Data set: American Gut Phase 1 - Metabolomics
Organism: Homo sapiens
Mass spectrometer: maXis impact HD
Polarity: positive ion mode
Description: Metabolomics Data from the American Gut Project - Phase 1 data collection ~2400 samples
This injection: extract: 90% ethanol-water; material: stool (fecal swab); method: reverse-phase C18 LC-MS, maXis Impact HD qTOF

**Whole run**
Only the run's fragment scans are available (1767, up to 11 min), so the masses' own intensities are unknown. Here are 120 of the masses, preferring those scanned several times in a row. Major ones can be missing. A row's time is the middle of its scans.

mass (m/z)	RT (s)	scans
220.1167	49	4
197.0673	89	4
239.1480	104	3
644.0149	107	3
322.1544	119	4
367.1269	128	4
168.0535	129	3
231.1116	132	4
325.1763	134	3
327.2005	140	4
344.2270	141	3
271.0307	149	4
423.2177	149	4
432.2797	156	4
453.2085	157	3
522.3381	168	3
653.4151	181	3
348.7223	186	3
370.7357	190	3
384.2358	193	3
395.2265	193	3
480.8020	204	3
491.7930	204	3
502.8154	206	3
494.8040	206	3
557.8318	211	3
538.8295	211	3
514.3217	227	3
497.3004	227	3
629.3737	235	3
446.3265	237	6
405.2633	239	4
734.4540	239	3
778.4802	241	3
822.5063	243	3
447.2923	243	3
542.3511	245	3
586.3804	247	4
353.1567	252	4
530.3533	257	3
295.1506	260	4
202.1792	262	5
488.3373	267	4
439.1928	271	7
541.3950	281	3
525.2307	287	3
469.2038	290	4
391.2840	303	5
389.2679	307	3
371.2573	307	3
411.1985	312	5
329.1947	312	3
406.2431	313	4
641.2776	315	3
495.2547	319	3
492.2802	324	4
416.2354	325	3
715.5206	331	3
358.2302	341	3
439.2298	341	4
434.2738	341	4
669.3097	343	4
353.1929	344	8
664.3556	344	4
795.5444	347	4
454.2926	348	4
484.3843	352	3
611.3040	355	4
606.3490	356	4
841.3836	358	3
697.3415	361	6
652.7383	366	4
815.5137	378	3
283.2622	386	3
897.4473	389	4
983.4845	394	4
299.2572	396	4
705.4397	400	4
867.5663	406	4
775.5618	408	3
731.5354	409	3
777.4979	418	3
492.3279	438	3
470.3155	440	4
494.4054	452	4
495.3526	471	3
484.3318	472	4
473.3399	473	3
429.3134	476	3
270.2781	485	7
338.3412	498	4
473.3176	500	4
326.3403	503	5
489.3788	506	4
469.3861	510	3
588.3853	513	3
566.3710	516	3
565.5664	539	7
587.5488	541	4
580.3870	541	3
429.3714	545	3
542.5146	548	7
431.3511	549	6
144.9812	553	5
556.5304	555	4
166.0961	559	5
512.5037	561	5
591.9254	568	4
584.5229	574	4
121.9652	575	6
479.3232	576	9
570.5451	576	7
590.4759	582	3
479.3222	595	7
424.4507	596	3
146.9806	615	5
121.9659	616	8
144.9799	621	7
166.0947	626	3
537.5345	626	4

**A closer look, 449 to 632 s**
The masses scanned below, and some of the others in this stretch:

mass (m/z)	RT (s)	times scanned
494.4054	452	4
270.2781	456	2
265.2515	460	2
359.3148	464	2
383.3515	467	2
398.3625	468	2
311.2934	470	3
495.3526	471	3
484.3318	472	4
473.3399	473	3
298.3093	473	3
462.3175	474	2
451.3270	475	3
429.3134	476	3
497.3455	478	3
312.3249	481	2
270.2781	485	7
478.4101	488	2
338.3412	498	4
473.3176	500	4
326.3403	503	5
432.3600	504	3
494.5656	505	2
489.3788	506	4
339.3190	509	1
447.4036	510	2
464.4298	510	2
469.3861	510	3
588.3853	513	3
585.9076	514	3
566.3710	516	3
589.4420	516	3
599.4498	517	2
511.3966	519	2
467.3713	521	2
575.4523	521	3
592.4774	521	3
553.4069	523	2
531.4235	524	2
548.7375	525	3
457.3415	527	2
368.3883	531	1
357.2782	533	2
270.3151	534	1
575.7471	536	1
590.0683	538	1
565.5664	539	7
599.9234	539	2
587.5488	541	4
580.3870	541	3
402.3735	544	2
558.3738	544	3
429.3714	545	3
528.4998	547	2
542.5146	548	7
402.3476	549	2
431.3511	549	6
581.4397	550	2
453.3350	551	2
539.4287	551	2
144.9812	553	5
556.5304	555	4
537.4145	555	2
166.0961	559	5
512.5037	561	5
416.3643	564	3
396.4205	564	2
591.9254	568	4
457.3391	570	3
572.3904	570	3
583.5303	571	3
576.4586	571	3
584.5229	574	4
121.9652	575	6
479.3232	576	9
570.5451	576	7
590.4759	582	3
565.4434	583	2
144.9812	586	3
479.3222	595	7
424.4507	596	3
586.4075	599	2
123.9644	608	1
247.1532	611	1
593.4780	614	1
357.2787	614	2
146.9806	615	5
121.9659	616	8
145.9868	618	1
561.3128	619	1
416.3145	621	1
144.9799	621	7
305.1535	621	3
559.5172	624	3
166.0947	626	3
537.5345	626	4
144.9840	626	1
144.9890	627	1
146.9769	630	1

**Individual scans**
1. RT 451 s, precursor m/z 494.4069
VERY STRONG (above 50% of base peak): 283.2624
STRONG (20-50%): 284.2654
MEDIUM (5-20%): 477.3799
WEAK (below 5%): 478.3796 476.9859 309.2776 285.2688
Composition C26H56NO7+; not identified further. Some main peaks are unassigned, so the spectrum may be mixed.

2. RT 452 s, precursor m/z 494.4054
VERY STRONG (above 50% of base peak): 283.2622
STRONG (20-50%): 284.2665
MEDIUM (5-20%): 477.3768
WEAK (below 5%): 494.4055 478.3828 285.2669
Composition C26H56NO7+; not identified further. Some main peaks are unassigned, so the spectrum may be mixed.

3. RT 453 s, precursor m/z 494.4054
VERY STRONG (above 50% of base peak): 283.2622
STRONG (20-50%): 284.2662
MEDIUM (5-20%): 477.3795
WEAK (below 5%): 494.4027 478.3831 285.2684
Composition C26H56NO7+; not identified further. Some main peaks are unassigned, so the spectrum may be mixed.

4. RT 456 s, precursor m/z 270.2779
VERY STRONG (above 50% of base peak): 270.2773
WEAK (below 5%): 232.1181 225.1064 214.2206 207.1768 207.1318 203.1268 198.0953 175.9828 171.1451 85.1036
Best ion formula, uncertain: C17H36NO+. This scan alone may not settle the call.

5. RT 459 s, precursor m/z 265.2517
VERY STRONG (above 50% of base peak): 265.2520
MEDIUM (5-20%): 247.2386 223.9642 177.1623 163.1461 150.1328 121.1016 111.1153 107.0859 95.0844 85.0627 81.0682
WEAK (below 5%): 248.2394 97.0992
Composition C18H33O+; not identified further.

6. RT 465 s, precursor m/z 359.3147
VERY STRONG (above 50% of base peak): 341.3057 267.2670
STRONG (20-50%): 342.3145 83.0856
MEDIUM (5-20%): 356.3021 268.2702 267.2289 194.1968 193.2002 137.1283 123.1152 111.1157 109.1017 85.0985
Composition C21H43O4+; not identified further. This scan alone may not settle the call. Confidence 0.98.
Fragment ions: 83.0856 C6H11+; 109.1017 C8H13+; 111.1157 C8H15+; 267.2670 C18H35O+ loss of C3H8O3; 341.3057 C21H41O3+ loss of H2O

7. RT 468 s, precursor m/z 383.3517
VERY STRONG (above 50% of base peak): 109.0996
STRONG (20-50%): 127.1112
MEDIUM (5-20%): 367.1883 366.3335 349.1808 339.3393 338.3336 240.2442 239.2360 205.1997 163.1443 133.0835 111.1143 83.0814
Composition C24H47O3+; not identified further. Some main peaks are unassigned, so the spectrum may be mixed.

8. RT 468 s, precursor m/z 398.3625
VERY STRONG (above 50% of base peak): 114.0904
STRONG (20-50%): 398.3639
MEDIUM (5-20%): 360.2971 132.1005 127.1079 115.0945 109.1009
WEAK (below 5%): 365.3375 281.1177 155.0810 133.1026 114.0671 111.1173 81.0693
Likely 6-(octadecanoylamino)hexanoic acid, CCCCCCCCCCCCCCCCCC(=O)NCCCCCC(=O)O or a close isomer (C24H47NO3, [M+H]+). Confidence 0.70. Likely class: Fatty Acyls.
Fragment ions: 109.1009 C8H13+; 114.0904 C6H12NO+; 398.3639 precursor

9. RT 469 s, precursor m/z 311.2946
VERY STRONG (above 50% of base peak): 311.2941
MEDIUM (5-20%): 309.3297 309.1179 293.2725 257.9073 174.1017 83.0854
Best ion formula, uncertain: C20H39O2+.

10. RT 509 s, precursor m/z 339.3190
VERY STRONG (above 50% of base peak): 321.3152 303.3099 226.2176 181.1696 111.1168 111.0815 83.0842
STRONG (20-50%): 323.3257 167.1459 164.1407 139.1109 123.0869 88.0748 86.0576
Fragments with one fitting formula: 111.1168 C8H15+, 88.0748 C4H10NO+. Formula: undetermined. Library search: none.

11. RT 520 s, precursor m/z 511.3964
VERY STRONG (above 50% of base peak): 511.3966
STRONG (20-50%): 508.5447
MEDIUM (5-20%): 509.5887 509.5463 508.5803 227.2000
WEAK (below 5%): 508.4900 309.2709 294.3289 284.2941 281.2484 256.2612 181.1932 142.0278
Best ion formula, uncertain: C28H56NaO6+.

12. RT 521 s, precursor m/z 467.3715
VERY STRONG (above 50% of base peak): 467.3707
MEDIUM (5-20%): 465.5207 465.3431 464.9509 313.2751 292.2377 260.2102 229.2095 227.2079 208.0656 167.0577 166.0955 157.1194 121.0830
Best ion formula, uncertain: C26H52NaO5+. Another ion of the same compound would help confirm this.

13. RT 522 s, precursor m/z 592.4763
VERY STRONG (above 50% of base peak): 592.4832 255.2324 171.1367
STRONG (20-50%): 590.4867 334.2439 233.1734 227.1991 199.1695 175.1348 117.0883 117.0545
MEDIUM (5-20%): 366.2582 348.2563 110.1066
Fragments with one fitting formula: 117.0545 C5H9O3+. Formula candidates: C32H66NO8+ 0.19. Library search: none.

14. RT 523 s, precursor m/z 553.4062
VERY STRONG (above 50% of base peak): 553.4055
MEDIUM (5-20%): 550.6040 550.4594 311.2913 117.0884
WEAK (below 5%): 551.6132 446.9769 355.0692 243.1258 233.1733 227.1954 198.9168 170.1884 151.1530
Best ion formula, uncertain: C30H58NaO7+. This scan alone may not settle the call.

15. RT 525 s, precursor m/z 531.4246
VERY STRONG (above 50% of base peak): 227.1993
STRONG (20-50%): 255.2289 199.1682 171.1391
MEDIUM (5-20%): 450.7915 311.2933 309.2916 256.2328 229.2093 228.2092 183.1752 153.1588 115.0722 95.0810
Composition C30H59O7+; not identified further. This scan alone may not settle the call. Confidence 0.94.
Fragment ions: 199.1682 C12H23O2+; 227.1993 C14H27O2+; 311.2933 C20H39O2+
Ranked candidates for C30H58O7 [M+H]+: CCCCCCCCC(=O)OCC(C)OCC(C)OCC(C)OCC(C)OC(=O)CCCCCCCC: 7%; CC(C)CCCCCC(=O)OCC(C)OCC(C)OCC(C)OCC(C)OC(=O)CCCCCC(C)C: 4%; none of these: 89%

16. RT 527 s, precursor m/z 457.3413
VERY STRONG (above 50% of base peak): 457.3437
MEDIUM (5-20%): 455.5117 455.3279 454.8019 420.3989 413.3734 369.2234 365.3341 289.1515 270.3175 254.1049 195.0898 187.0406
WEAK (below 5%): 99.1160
Best ion formula, uncertain: C28H45N2O3+. This scan alone may not settle the call.

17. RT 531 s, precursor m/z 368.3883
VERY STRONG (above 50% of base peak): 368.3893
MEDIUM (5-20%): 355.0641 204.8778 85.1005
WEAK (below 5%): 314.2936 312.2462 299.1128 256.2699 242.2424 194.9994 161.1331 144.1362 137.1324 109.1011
Best ion formula, uncertain: C24H50NO+. This scan alone may not settle the call.

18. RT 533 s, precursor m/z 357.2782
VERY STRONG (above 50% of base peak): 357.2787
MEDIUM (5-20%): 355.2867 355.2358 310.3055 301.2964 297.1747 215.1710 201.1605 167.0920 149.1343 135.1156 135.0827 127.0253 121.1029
Composition C24H37O2+; not identified further. This scan alone may not settle the call.

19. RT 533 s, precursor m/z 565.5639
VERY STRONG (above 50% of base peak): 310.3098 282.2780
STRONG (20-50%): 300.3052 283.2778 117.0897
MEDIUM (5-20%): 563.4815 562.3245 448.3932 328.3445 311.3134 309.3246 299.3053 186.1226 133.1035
Formula: undetermined. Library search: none.

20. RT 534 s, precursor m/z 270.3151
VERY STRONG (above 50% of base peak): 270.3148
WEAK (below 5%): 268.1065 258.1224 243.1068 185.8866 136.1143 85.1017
Best ion formula, uncertain: C18H40N+.

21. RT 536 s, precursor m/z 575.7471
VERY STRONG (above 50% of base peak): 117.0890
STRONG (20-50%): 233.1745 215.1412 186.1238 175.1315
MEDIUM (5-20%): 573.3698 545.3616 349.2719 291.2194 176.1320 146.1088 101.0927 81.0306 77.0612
Formula: undetermined. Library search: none.

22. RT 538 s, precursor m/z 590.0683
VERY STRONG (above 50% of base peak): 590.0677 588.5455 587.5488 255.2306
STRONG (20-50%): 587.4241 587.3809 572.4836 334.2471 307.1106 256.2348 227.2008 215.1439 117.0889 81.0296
Reads as inorganic or metal-containing ion. This scan alone may not settle the call. Confidence 0.78.

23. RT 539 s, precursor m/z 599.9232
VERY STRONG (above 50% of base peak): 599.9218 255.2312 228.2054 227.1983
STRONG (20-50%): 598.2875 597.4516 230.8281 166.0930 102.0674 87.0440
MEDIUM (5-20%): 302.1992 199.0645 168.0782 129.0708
Fragments with one fitting formula: 87.0440 C4H7O2+. Formula: undetermined. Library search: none.

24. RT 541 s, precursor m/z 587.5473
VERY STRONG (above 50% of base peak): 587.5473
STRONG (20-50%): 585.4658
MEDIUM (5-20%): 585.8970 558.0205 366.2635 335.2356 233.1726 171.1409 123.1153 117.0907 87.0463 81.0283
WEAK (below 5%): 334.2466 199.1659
Best ion formula, uncertain: C36H72N2NaO2+. Another ion of the same compound would help confirm this.

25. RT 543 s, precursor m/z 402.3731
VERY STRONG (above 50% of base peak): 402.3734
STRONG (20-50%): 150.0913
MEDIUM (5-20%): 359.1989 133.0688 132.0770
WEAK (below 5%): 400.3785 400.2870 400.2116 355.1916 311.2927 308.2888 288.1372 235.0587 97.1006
Best ion formula, uncertain: C27H48NO+. Confidence 0.75.
Fragment ions: 97.1006 C7H13+; 150.0913 C9H12NO+; 402.3734 precursor
Ranked candidates for C27H47NO [M+H]+: N-octadecyl-3-phenylpropanamide, CCCCCCCCCCCCCCCCCCNC(=O)CCc1ccccc1: 5%; N-ethyl-N-octadecylbenzamide, CCCCCCCCCCCCCCCCCCN(CC)C(=O)c1ccccc1: 5%; N-decyl-N-(3,7-dimethyloct-6-enyl)-4-methoxyaniline, CCCCCCCCCCN(CCC(C)CCC=C(C)C)c1ccc(OC)cc1: 5%; N-butyl-4-ethyl-N-tetradecylbenzamide, CCCCCCCCCCCCCCN(CCCC)C(=O)c1ccc(CC)cc1: 4%; 2,6-dimethyl-N-octadecylbenzamide, CCCCCCCCCCCCCCCCCCNC(=O)c1c(C)cccc1C: 3%; none of these: 78%

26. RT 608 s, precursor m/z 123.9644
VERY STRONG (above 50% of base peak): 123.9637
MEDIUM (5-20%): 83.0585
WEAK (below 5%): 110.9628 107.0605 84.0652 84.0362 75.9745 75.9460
Reads as inorganic or metal-containing ion. This scan alone may not settle the call. Confidence 0.59.

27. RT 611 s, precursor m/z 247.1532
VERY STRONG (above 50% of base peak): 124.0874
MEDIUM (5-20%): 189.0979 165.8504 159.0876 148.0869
Formula candidates: C12H23O5+ 0.14. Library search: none.

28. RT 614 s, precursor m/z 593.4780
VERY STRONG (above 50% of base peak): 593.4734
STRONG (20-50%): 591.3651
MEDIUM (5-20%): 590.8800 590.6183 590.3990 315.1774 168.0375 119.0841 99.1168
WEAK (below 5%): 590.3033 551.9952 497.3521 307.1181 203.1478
Best ion formula, uncertain: C36H65O6+. This scan alone may not settle the call.

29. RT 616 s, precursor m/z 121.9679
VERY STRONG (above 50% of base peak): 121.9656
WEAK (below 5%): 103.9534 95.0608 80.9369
Reads as inorganic or metal-containing ion. Confidence 0.80.

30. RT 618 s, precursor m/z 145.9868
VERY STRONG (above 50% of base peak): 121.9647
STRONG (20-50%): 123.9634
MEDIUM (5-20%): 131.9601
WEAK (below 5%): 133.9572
Reads as inorganic or metal-containing ion. Confidence 0.80.

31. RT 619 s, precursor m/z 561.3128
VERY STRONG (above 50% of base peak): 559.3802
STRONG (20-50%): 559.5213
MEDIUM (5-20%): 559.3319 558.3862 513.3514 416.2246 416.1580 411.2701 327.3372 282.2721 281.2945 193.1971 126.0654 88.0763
Fragments with one fitting formula: 126.0654 C5H8N3O+, 88.0763 C4H10NO+. Formula: undetermined. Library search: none.

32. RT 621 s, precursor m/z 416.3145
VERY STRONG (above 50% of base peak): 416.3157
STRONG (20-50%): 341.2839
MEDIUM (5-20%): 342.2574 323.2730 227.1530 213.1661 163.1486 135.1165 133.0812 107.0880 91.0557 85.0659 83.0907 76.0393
Composition C26H42NO3+; not identified further.

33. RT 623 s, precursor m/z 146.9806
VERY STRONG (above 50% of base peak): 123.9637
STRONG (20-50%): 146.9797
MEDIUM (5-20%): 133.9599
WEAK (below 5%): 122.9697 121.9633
Reads as inorganic or metal-containing ion. Confidence 0.80.

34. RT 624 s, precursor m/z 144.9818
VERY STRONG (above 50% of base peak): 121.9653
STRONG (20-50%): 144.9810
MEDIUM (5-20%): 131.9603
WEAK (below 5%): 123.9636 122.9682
Reads as inorganic or metal-containing ion. Confidence 0.80.

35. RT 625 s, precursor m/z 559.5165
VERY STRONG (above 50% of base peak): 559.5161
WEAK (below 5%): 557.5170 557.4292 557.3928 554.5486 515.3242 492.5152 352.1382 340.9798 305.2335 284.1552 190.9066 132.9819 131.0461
Best ion formula, uncertain: C34H68N2NaO2+. Another ion of the same compound would help confirm this.

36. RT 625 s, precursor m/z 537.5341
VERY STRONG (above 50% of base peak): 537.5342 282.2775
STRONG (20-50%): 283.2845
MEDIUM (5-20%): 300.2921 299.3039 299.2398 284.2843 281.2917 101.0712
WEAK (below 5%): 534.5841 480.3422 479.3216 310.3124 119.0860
[M+H]+ of C34H68N2O2; a weak lead is N-[2-(hexadecanoylamino)ethyl]hexadecanamide, CCCCCCCCCCCCCCCC(=O)NCCNC(=O)CCCCCCCCCCCCCCC or something close to it. Confidence 0.67. Likely class: Fatty Acyls.
Fragment ions: 101.0712 C4H9N2O+; 282.2775 C18H36NO+; 299.3039 C18H39N2O+; 537.5342 precursor

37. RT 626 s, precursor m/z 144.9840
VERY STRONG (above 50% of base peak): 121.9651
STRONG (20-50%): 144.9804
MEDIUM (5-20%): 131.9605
Best ion formula, uncertain: C5H2N2NaS+. This scan alone may not settle the call. Some main peaks are unassigned, so the spectrum may be mixed.

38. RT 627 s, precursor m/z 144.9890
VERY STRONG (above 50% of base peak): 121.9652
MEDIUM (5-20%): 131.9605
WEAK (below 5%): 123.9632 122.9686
Reads as inorganic or metal-containing ion. Confidence 0.80.

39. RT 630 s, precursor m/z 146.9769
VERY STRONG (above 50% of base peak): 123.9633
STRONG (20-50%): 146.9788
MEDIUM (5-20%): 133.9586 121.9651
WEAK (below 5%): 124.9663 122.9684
Reads as inorganic or metal-containing ion. Confidence 0.80.

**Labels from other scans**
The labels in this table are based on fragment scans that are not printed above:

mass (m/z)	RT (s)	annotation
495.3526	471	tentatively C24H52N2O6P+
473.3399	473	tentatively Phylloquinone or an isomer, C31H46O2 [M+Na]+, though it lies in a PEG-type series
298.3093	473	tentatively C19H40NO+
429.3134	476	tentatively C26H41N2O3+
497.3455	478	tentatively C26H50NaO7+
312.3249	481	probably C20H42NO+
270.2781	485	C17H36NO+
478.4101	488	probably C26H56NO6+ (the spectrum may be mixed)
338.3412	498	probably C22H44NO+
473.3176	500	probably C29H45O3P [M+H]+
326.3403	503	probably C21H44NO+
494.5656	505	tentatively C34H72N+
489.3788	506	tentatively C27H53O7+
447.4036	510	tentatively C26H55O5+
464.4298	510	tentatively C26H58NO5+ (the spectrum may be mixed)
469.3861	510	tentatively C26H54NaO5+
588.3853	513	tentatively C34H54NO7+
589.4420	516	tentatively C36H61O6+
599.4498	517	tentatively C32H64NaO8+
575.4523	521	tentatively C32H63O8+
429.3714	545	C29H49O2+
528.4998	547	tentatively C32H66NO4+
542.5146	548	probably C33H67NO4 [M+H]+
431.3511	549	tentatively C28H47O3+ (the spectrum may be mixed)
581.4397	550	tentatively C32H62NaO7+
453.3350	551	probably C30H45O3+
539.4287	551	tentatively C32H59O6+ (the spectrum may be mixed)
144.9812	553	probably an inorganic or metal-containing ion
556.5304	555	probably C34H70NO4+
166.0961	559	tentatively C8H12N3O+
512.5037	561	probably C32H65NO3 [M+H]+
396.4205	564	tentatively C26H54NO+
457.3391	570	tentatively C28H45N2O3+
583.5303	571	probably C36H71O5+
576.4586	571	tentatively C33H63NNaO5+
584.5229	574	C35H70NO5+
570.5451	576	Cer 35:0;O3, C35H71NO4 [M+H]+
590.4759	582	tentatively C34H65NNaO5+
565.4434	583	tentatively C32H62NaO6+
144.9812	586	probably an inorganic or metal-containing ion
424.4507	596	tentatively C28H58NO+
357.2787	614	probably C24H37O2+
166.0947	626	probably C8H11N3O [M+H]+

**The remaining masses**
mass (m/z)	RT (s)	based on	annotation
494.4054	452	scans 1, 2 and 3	probably C26H56NO7+ (the spectrum may be mixed)
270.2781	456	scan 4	tentatively C17H36NO+
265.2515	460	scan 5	probably C18H33O+
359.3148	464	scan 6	probably C21H43O4+
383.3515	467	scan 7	probably C24H47O3+ (the spectrum may be mixed)
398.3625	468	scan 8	likely 6-(octadecanoylamino)hexanoic acid or an isomer, C24H47NO3 [M+H]+, usually a lab contaminant
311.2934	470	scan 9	tentatively C20H39O2+
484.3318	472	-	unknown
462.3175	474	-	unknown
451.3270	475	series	likely a PEG-type polymer or detergent, one of a series with steps of C2H4O
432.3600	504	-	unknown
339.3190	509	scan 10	unknown
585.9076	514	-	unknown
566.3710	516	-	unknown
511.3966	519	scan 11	tentatively C28H56NaO6+
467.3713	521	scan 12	tentatively C26H52NaO5+
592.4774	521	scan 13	unknown
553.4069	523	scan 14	tentatively C30H58NaO7+
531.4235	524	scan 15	probably C30H59O7+
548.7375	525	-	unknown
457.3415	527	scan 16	tentatively C28H45N2O3+
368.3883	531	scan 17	tentatively C24H50NO+
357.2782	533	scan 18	probably C24H37O2+
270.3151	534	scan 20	tentatively C18H40N+
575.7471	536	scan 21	unknown
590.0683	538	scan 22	probably an inorganic or metal-containing ion
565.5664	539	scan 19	unknown
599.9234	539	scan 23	unknown
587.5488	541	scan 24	tentatively C36H72N2NaO2+
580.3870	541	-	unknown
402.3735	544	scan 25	tentatively C27H48NO+
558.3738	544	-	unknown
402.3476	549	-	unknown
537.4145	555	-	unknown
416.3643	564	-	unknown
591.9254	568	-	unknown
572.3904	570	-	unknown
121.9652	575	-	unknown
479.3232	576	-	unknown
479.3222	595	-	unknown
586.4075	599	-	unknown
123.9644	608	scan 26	probably an inorganic or metal-containing ion
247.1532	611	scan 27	unknown
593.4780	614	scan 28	tentatively C36H65O6+
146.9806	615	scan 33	probably an inorganic or metal-containing ion
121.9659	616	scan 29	probably an inorganic or metal-containing ion
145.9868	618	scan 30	probably an inorganic or metal-containing ion
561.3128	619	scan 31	unknown
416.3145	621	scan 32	probably C26H42NO3+
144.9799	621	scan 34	probably an inorganic or metal-containing ion
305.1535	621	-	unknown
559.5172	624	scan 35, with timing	probably [M+Na]+ of the molecule that gives 537.5345 (tentatively N-[2-(hexadecanoylamino)ethyl]hexadecanamide or an isomer), usually a lab contaminant
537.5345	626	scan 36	tentatively N-[2-(hexadecanoylamino)ethyl]hexadecanamide or an isomer, C34H68N2O2 [M+H]+, usually a lab contaminant
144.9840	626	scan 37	tentatively C5H2N2NaS+ (the spectrum may be mixed)
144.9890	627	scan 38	probably an inorganic or metal-containing ion
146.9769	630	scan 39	probably an inorganic or metal-containing ion

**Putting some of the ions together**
- At 626 s, 2 masses probably come from one molecule, tentatively N-[2-(hexadecanoylamino)ethyl]hexadecanamide or an isomer (C34H68N2O2), usually a lab contaminant: 537.5345 [M+H]+ and 559.5172 [M+Na]+.